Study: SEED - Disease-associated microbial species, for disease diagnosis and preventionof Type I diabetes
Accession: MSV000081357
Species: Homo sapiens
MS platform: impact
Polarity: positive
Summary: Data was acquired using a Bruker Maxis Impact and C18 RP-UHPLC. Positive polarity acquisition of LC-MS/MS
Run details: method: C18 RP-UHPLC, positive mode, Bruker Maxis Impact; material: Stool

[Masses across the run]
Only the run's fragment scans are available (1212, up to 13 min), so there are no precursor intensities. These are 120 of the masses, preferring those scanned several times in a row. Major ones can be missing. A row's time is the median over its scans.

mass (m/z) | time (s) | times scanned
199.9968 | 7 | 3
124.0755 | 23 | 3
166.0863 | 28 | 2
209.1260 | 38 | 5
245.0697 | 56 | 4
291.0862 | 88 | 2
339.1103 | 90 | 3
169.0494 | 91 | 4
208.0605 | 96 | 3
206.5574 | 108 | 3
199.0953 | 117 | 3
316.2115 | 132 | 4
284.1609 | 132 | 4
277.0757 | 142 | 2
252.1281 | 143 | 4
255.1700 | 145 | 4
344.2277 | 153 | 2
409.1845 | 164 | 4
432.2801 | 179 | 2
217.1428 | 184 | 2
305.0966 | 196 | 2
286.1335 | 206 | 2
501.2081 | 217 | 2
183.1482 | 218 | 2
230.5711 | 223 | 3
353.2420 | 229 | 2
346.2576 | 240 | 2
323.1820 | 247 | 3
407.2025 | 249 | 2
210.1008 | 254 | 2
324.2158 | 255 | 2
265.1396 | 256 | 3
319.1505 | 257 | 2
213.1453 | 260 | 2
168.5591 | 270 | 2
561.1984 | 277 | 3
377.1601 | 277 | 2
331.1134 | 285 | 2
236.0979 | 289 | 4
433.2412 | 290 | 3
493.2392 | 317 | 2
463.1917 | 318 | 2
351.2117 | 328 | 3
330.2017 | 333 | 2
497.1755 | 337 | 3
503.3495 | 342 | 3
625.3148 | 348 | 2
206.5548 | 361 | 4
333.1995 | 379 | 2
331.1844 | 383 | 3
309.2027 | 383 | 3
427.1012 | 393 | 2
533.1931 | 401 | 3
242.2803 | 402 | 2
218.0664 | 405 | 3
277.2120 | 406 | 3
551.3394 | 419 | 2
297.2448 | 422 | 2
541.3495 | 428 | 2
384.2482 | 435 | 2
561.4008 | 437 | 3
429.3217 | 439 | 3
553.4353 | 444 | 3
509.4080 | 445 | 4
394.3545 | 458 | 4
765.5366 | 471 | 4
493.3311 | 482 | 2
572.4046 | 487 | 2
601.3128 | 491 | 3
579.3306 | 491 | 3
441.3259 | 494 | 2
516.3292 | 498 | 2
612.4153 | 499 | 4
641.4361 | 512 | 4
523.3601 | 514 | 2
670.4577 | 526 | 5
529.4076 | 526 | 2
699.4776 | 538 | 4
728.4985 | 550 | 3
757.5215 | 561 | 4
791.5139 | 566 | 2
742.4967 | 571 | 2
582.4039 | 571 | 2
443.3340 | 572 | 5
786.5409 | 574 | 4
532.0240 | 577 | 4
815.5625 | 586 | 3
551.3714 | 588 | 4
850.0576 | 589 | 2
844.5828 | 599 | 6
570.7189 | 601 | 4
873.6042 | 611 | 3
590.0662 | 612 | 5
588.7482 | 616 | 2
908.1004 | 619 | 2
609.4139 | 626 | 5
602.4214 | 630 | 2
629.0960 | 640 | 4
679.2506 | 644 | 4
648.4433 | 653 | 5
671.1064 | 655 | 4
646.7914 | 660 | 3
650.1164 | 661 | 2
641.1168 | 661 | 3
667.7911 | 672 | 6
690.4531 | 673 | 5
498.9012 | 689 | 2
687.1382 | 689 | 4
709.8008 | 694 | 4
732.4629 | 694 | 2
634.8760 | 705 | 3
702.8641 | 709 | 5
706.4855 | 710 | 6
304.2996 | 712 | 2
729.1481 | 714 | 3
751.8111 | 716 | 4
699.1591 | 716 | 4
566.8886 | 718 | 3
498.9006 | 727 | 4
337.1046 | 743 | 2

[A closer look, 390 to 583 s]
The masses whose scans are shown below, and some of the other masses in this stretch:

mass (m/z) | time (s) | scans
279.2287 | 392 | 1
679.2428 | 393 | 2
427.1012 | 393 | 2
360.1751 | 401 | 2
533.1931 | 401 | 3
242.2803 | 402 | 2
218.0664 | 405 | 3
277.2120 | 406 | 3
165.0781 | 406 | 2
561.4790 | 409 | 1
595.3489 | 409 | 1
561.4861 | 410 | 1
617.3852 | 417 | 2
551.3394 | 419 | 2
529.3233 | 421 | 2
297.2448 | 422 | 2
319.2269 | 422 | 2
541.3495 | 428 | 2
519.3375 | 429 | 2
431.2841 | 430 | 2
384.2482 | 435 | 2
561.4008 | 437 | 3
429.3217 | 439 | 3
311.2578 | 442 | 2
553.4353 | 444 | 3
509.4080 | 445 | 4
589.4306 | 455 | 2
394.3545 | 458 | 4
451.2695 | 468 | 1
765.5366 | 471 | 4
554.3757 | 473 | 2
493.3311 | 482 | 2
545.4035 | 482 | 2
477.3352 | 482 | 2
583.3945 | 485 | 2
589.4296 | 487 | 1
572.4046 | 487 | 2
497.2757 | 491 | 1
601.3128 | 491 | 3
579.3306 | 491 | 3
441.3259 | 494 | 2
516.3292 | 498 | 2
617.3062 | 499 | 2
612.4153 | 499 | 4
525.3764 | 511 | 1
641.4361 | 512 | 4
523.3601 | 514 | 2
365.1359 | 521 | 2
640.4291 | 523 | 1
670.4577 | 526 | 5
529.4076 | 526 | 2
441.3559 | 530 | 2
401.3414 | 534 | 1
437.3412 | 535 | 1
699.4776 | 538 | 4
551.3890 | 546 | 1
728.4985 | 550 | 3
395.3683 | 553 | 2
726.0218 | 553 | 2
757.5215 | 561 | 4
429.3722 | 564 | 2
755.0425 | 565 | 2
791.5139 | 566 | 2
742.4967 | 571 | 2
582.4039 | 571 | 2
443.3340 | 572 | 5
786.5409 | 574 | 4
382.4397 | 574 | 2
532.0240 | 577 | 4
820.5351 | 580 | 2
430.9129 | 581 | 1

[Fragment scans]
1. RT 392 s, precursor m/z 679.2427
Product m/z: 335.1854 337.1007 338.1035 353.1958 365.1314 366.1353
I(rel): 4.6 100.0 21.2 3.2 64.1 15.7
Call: Candidate ion formulas, none certain: C29H43O18+ 0.24.

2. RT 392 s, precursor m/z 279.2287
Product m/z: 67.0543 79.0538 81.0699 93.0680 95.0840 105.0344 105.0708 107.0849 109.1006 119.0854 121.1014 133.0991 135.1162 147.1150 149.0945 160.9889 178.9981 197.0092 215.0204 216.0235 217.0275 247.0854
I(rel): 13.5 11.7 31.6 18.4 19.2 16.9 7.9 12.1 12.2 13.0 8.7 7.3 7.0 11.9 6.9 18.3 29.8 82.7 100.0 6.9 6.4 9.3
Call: Tentative composition C18H31O2+. This scan alone may not settle the call. Some main peaks are unassigned, so the spectrum may be mixed.

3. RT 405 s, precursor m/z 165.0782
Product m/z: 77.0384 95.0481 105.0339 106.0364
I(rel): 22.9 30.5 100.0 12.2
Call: Candidate ion formulas, none certain: C7H9N4O+ 0.32.

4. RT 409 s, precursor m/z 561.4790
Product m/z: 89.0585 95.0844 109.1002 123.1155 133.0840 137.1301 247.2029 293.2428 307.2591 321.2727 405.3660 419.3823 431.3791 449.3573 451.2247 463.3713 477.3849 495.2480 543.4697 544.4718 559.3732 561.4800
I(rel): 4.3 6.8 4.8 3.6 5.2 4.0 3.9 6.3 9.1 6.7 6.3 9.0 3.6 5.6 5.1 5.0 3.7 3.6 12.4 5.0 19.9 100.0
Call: Neutral losses: H2O to 543.4697. By mass alone: 89.0585 C4H9O2+.

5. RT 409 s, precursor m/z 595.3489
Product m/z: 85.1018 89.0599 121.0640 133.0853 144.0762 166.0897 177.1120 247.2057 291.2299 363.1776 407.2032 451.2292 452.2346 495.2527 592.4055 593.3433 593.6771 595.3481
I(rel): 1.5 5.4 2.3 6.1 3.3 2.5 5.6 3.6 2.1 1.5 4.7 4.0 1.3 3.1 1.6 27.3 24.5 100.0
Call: By mass alone: 89.0599 C4H9O2+, 85.1018 C6H13+.

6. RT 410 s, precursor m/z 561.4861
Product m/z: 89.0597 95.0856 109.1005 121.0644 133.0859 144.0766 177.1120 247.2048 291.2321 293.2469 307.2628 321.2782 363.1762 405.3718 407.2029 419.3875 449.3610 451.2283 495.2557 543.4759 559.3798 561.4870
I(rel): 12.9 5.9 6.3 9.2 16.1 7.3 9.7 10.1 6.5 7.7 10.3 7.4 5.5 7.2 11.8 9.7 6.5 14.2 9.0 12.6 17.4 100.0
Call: Composition C36H65O4+; not identified further. This scan alone may not settle the call. Estimated probability 0.97.
Peaks: 561.4870 = precursor | 543.4759 = C36H63O3+ (loss of H2O) | 449.3610 = C28H49O4+ | 419.3875 = C28H51O2+ | 405.3718 = C27H49O2+ | 321.2782 = C21H37O2+ | 307.2628 = C20H35O2+ | 293.2469 = C19H33O2+ | 291.2321 = C19H31O2+ | 247.2048 = C17H27O+ | 121.0644 = C8H9O+ | 109.1005 = C8H13+ | 95.0856 = C7H11+

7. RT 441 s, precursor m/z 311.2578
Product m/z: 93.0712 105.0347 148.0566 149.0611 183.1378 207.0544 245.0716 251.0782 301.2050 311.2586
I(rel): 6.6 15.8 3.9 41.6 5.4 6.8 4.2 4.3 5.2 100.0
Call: Candidate ion formulas, none certain: C19H35O3+ 0.56. Assuming C19H35O3+: assigned ions: 183.1378 C11H19O2+, 105.0347 C7H5O+, 93.0712 C7H9+.

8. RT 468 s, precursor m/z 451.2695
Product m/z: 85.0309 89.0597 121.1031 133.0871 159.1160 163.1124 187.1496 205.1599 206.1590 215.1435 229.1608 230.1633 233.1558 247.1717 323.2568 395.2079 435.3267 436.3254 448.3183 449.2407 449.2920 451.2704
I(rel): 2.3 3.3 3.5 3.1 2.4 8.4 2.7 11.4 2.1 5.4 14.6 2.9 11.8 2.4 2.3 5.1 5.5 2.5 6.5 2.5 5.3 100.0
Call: Neutral losses: C4H8 to 395.2079. By mass alone: 121.1031 C9H13+, 89.0597 C4H9O2+. Candidate ion formulas, none certain: C25H39O7+ 0.37.

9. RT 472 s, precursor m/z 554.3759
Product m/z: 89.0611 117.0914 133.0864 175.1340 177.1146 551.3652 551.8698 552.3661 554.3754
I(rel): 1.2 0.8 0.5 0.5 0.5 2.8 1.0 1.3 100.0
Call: By mass alone: 89.0611 C4H9O2+. Candidate ion formulas, none certain: C27H57NO8P+ 0.09.

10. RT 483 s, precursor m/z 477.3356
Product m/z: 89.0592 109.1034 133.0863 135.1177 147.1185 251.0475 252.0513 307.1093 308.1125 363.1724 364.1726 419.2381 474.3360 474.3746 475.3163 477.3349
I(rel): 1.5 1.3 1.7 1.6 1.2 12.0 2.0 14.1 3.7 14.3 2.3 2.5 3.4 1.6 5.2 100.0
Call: By mass alone: 135.1177 C10H15+, 89.0592 C4H9O2+.

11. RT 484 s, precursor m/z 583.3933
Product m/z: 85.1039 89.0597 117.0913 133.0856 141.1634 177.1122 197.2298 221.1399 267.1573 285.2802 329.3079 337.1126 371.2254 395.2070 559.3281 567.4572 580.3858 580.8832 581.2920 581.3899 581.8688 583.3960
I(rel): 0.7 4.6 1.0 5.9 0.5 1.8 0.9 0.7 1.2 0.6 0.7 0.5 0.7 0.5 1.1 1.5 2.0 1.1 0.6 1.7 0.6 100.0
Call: By mass alone: 141.1634 C10H21+, 89.0597 C4H9O2+.

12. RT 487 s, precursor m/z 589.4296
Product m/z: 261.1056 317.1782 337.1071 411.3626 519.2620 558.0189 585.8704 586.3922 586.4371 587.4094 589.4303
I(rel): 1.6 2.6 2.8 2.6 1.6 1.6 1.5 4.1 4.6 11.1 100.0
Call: Composition C30H62NaO9+; not identified further. Another ion of the same compound would help confirm this.

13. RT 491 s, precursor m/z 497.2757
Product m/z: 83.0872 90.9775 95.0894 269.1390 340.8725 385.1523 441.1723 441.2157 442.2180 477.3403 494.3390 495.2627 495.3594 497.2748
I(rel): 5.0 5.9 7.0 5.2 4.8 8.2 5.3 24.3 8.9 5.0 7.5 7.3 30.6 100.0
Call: Neutral losses: C4H8 to 441.2157. By mass alone: 83.0872 C6H11+.

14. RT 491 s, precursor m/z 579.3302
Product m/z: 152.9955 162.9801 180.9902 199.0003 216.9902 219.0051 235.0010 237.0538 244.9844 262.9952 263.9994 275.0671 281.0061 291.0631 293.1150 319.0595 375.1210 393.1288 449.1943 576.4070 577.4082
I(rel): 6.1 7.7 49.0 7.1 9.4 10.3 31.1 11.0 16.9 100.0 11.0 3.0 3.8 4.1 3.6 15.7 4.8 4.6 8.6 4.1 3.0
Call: Tentative composition C28H52O10P+. Another ion of the same compound would help confirm this. Estimated probability 0.78.
Peaks: 449.1943 = C20H34O9P+ | 393.1288 = C16H26O9P+ | 244.9844 = C8H6O7P+ | 219.0051 = C7H8O6P+ | 216.9902 = C7H6O6P+ | 199.0003 = C4H8O7P+ | 180.9902 = C4H6O6P+ | 162.9801 = C4H4O5P+ | 152.9955 = C3H6O5P+

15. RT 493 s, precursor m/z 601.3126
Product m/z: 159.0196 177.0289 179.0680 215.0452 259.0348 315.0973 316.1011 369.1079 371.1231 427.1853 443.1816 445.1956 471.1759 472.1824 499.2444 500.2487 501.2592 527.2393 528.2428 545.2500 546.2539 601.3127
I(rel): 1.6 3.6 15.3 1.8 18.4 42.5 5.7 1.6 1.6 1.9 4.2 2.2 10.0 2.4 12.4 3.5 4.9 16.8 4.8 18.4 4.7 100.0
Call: Likely formula C28H51O10P ([M+Na]+, ion C28H51NaO10P+). This scan alone may not settle the call. Estimated probability 0.78.
Peaks: 601.3127 = precursor | 545.2500 = C24H43NaO10P+ (loss of C4H8) | 527.2393 = C24H41NaO9P+ (loss of C4H10O) | 471.1759 = C20H33NaO9P+ | 443.1816 = C19H33NaO8P+ | 427.1853 = C19H33NaO7P+ | 179.0680 = C8H12NaO3+ | 177.0289 = C4H11NaO4P+

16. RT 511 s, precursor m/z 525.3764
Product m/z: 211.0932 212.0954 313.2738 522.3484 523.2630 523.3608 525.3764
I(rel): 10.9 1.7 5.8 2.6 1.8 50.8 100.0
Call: Likely formula C28H54O7 ([M+Na]+, ion C28H54NaO7+).

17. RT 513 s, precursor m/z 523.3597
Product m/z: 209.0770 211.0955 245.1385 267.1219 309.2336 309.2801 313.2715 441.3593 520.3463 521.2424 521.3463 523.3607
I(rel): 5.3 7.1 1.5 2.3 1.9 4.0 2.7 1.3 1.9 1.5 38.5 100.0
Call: Tentative composition C28H52NaO7+.

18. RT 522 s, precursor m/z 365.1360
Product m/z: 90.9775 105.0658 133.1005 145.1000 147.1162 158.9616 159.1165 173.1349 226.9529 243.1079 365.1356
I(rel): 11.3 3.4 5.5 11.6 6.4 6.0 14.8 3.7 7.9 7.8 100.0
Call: Tentative composition C20H22NaO5+. Estimated probability 0.51.
Peaks: 365.1356 = precursor | 90.9775 = C3NaO2+

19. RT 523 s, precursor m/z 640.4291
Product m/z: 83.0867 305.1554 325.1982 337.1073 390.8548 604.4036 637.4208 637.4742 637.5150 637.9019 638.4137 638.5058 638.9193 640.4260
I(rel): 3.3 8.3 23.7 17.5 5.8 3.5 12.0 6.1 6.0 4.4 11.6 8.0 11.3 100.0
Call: Neutral losses: 2 H2O to 604.4036. By mass alone: 83.0867 C6H11+.

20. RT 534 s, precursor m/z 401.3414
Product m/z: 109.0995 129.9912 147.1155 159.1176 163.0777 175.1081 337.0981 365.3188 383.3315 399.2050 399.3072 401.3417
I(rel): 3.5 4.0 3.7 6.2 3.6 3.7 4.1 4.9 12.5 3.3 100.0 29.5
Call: Likely formula C27H44O2 ([M+H]+, ion C27H45O2+). Some main peaks are unassigned, so the spectrum may be mixed.

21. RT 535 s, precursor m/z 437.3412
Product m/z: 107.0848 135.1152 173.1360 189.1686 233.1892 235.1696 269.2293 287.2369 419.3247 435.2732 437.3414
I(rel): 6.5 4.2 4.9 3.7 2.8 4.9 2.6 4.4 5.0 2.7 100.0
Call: Tentative composition C30H45O2+. Estimated probability 0.84.
Peaks: 437.3414 = precursor | 287.2369 = C20H31O+ | 269.2293 = C20H29+ | 235.1696 = C15H23O2+ | 233.1892 = C16H25O+ | 135.1152 = C10H15+ | 107.0848 = C8H11+
Structure candidates, most likely first: Gratiogenin, CC(C)(O)C1CCC(C)(C2CCC3(C)C4CC=C5C(CCC(O)C5(C)C)C4(C)C(=O)CC23C)O1 as [M+H-2H2O]+ (0.20) | CC1CCC2(C)CCC3(C)C(=CC=C4C5(C)CC=CC(C)(C(=O)O)C5CCC43C)C2C1C as [M+H]+ (0.04) | other (0.76)

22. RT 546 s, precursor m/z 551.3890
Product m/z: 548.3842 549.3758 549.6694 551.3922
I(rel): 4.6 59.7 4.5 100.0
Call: Tentative composition C30H56NaO7+. This scan alone may not settle the call.

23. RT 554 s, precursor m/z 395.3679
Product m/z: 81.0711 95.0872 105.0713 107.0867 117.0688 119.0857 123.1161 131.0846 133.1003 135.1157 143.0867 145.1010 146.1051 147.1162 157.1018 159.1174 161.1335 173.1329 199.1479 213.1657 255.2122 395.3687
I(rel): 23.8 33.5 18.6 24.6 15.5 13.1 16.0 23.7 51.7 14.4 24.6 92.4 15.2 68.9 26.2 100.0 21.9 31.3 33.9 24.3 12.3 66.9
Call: Likely formula C29H50O2 ([M+H-2H2O]+, ion C29H47+). Estimated probability 0.90.
Peaks: 395.3687 = precursor | 255.2122 = C19H27+ | 213.1657 = C16H21+ | 199.1479 = C15H19+ | 173.1329 = C13H17+ | 161.1335 = C12H17+ | 159.1174 = C12H15+ | 157.1018 = C12H13+ | 147.1162 = C11H15+ | 145.1010 = C11H13+ | 143.0867 = C11H11+ | 135.1157 = C10H15+ | 133.1003 = C10H13+ | 131.0846 = C10H11+ | 123.1161 = C9H15+ | 119.0857 = C9H11+ | 117.0688 = C9H9+ | 107.0867 = C8H11+ | 105.0713 = C8H9+ | 95.0872 = C7H11+ | 81.0711 = C6H9+

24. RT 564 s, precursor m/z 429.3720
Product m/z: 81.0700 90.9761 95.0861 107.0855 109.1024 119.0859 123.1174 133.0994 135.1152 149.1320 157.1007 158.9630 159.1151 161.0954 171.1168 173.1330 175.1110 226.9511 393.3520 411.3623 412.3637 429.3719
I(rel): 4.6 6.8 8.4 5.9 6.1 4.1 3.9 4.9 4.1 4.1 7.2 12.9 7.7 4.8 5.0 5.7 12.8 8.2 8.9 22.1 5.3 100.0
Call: Tentatively CCC(CCC(C)C1CCC2C3C(=O)C=C4CC(O)CCC4(C)C3CCC12C)C(C)C or a related isomer (C29H48O2, [M+H]+). Estimated probability 0.50.
Peaks: 429.3719 = precursor | 411.3623 = C29H47O+ (loss of H2O) | 393.3520 = C29H45+ (loss of 2 H2O) | 175.1110 = C12H15O+ | 173.1330 = C13H17+ | 171.1168 = C13H15+ | 161.0954 = C11H13O+ | 159.1151 = C12H15+ | 157.1007 = C12H13+ | 149.1320 = C11H17+ | 135.1152 = C10H15+ | 133.0994 = C10H13+ | 123.1174 = C9H15+ | 119.0859 = C9H11+ | 109.1024 = C8H13+ | 107.0855 = C8H11+ | 95.0861 = C7H11+ | 81.0700 = C6H9+
Structure candidates for C29H48O2 [M+H]+, most likely first: CCC(CCC(C)C1CCC2C3C(=O)C=C4CC(O)CCC4(C)C3CCC12C)C(C)C (0.38) | 6alpha-hydroxystigmast-4-en-3-one, CCC(CCC(C)C1CCC2C3CC(O)C4=CC(=O)CCC4(C)C3CCC12C)C(C)C (0.09) | CCC(CCC(C)C1CCC2C3C(C=O)=C4CC(O)CCC4(C)C3CCC12C)C(C)C (0.08) | CC(=O)C1C=C2CC(O)CCC2(C)C2CCC3(C)C(C(C)CCCC(C)C)CCC3C12 (0.04) | other (0.41)

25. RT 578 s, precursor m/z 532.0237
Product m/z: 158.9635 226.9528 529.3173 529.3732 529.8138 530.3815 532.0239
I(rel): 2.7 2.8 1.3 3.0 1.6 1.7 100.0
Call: Likely inorganic or metal-containing ion. This scan alone may not settle the call. Estimated probability 0.56.

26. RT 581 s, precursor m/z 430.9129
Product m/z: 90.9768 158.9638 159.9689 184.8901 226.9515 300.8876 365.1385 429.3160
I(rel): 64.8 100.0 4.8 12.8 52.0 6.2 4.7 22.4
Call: Likely salt cluster ion. Estimated probability 0.84.

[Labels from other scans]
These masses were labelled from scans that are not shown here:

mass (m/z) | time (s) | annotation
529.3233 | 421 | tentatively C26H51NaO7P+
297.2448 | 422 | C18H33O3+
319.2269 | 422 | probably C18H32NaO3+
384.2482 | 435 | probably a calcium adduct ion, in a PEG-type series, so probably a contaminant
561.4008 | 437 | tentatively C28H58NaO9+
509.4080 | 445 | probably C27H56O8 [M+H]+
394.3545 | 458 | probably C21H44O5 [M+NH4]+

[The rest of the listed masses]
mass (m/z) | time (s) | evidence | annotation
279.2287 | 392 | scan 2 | tentatively C18H31O2+ (the spectrum may be mixed)
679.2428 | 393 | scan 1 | not assigned
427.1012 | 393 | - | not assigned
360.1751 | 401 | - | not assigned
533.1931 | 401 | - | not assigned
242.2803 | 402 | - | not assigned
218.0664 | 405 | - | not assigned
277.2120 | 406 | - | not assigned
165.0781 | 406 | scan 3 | not assigned
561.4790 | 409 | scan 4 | not assigned
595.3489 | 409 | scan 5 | not assigned
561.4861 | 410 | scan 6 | probably C36H65O4+
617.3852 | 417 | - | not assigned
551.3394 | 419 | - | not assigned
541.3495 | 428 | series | probably an ethoxylated polymer, one of a series with steps of C2H4O
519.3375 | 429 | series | probably an ethoxylated polymer, one of a series with steps of C2H4O
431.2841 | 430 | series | probably an ethoxylated polymer, one of a series with steps of C2H4O
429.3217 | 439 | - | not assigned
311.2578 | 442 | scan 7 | not assigned
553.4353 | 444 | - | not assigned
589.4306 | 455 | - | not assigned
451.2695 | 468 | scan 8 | not assigned
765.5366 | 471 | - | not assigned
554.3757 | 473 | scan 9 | not assigned
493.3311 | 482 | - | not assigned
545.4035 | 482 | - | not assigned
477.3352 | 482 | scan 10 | not assigned
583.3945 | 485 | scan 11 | not assigned
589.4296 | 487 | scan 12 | probably C30H62NaO9+
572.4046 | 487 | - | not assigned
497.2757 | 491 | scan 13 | not assigned
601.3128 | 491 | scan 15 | probably C28H51O10P [M+Na]+
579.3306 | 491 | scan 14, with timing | probably [M+H]+ of the molecule that gives 601.3128 (C28H51O10P)
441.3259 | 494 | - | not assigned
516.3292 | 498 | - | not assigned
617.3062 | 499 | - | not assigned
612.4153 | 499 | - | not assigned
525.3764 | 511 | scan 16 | probably C28H54O7 [M+Na]+
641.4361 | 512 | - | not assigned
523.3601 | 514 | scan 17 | tentatively C28H52NaO7+
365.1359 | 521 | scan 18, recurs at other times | tentatively C20H22NaO5+ (perhaps background, or a peak's tail)
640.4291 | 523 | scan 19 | not assigned
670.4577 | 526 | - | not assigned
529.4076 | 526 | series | probably an ethoxylated polymer, one of a series with steps of C2H4O
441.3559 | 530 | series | probably an ethoxylated polymer, one of a series with steps of C2H4O
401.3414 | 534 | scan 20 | probably C27H44O2 [M+H]+ (the spectrum may be mixed)
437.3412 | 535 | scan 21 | tentatively C30H45O2+
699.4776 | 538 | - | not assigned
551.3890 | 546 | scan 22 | tentatively C30H56NaO7+
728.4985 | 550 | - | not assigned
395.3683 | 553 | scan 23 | probably C29H50O2 [M+H-2H2O]+
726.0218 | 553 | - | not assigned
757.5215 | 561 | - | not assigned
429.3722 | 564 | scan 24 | tentatively CCC(CCC(C)C1CCC2C3C(=O)C=C4CC(O)CCC4(C)C3CCC12C)C(C)C or an isomer, C29H48O2 [M+H]+
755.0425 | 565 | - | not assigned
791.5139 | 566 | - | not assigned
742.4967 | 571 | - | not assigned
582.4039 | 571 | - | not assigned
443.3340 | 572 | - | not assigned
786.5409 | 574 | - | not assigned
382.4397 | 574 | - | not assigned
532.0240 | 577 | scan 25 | probably an inorganic or metal-containing ion
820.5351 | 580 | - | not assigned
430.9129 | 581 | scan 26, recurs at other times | probably a salt cluster ion (perhaps background, or a peak's tail)

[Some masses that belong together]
- At 491 s, 2 masses probably come from one molecule, C28H51O10P: 601.3128 [M+Na]+ and 579.3306 [M+H]+.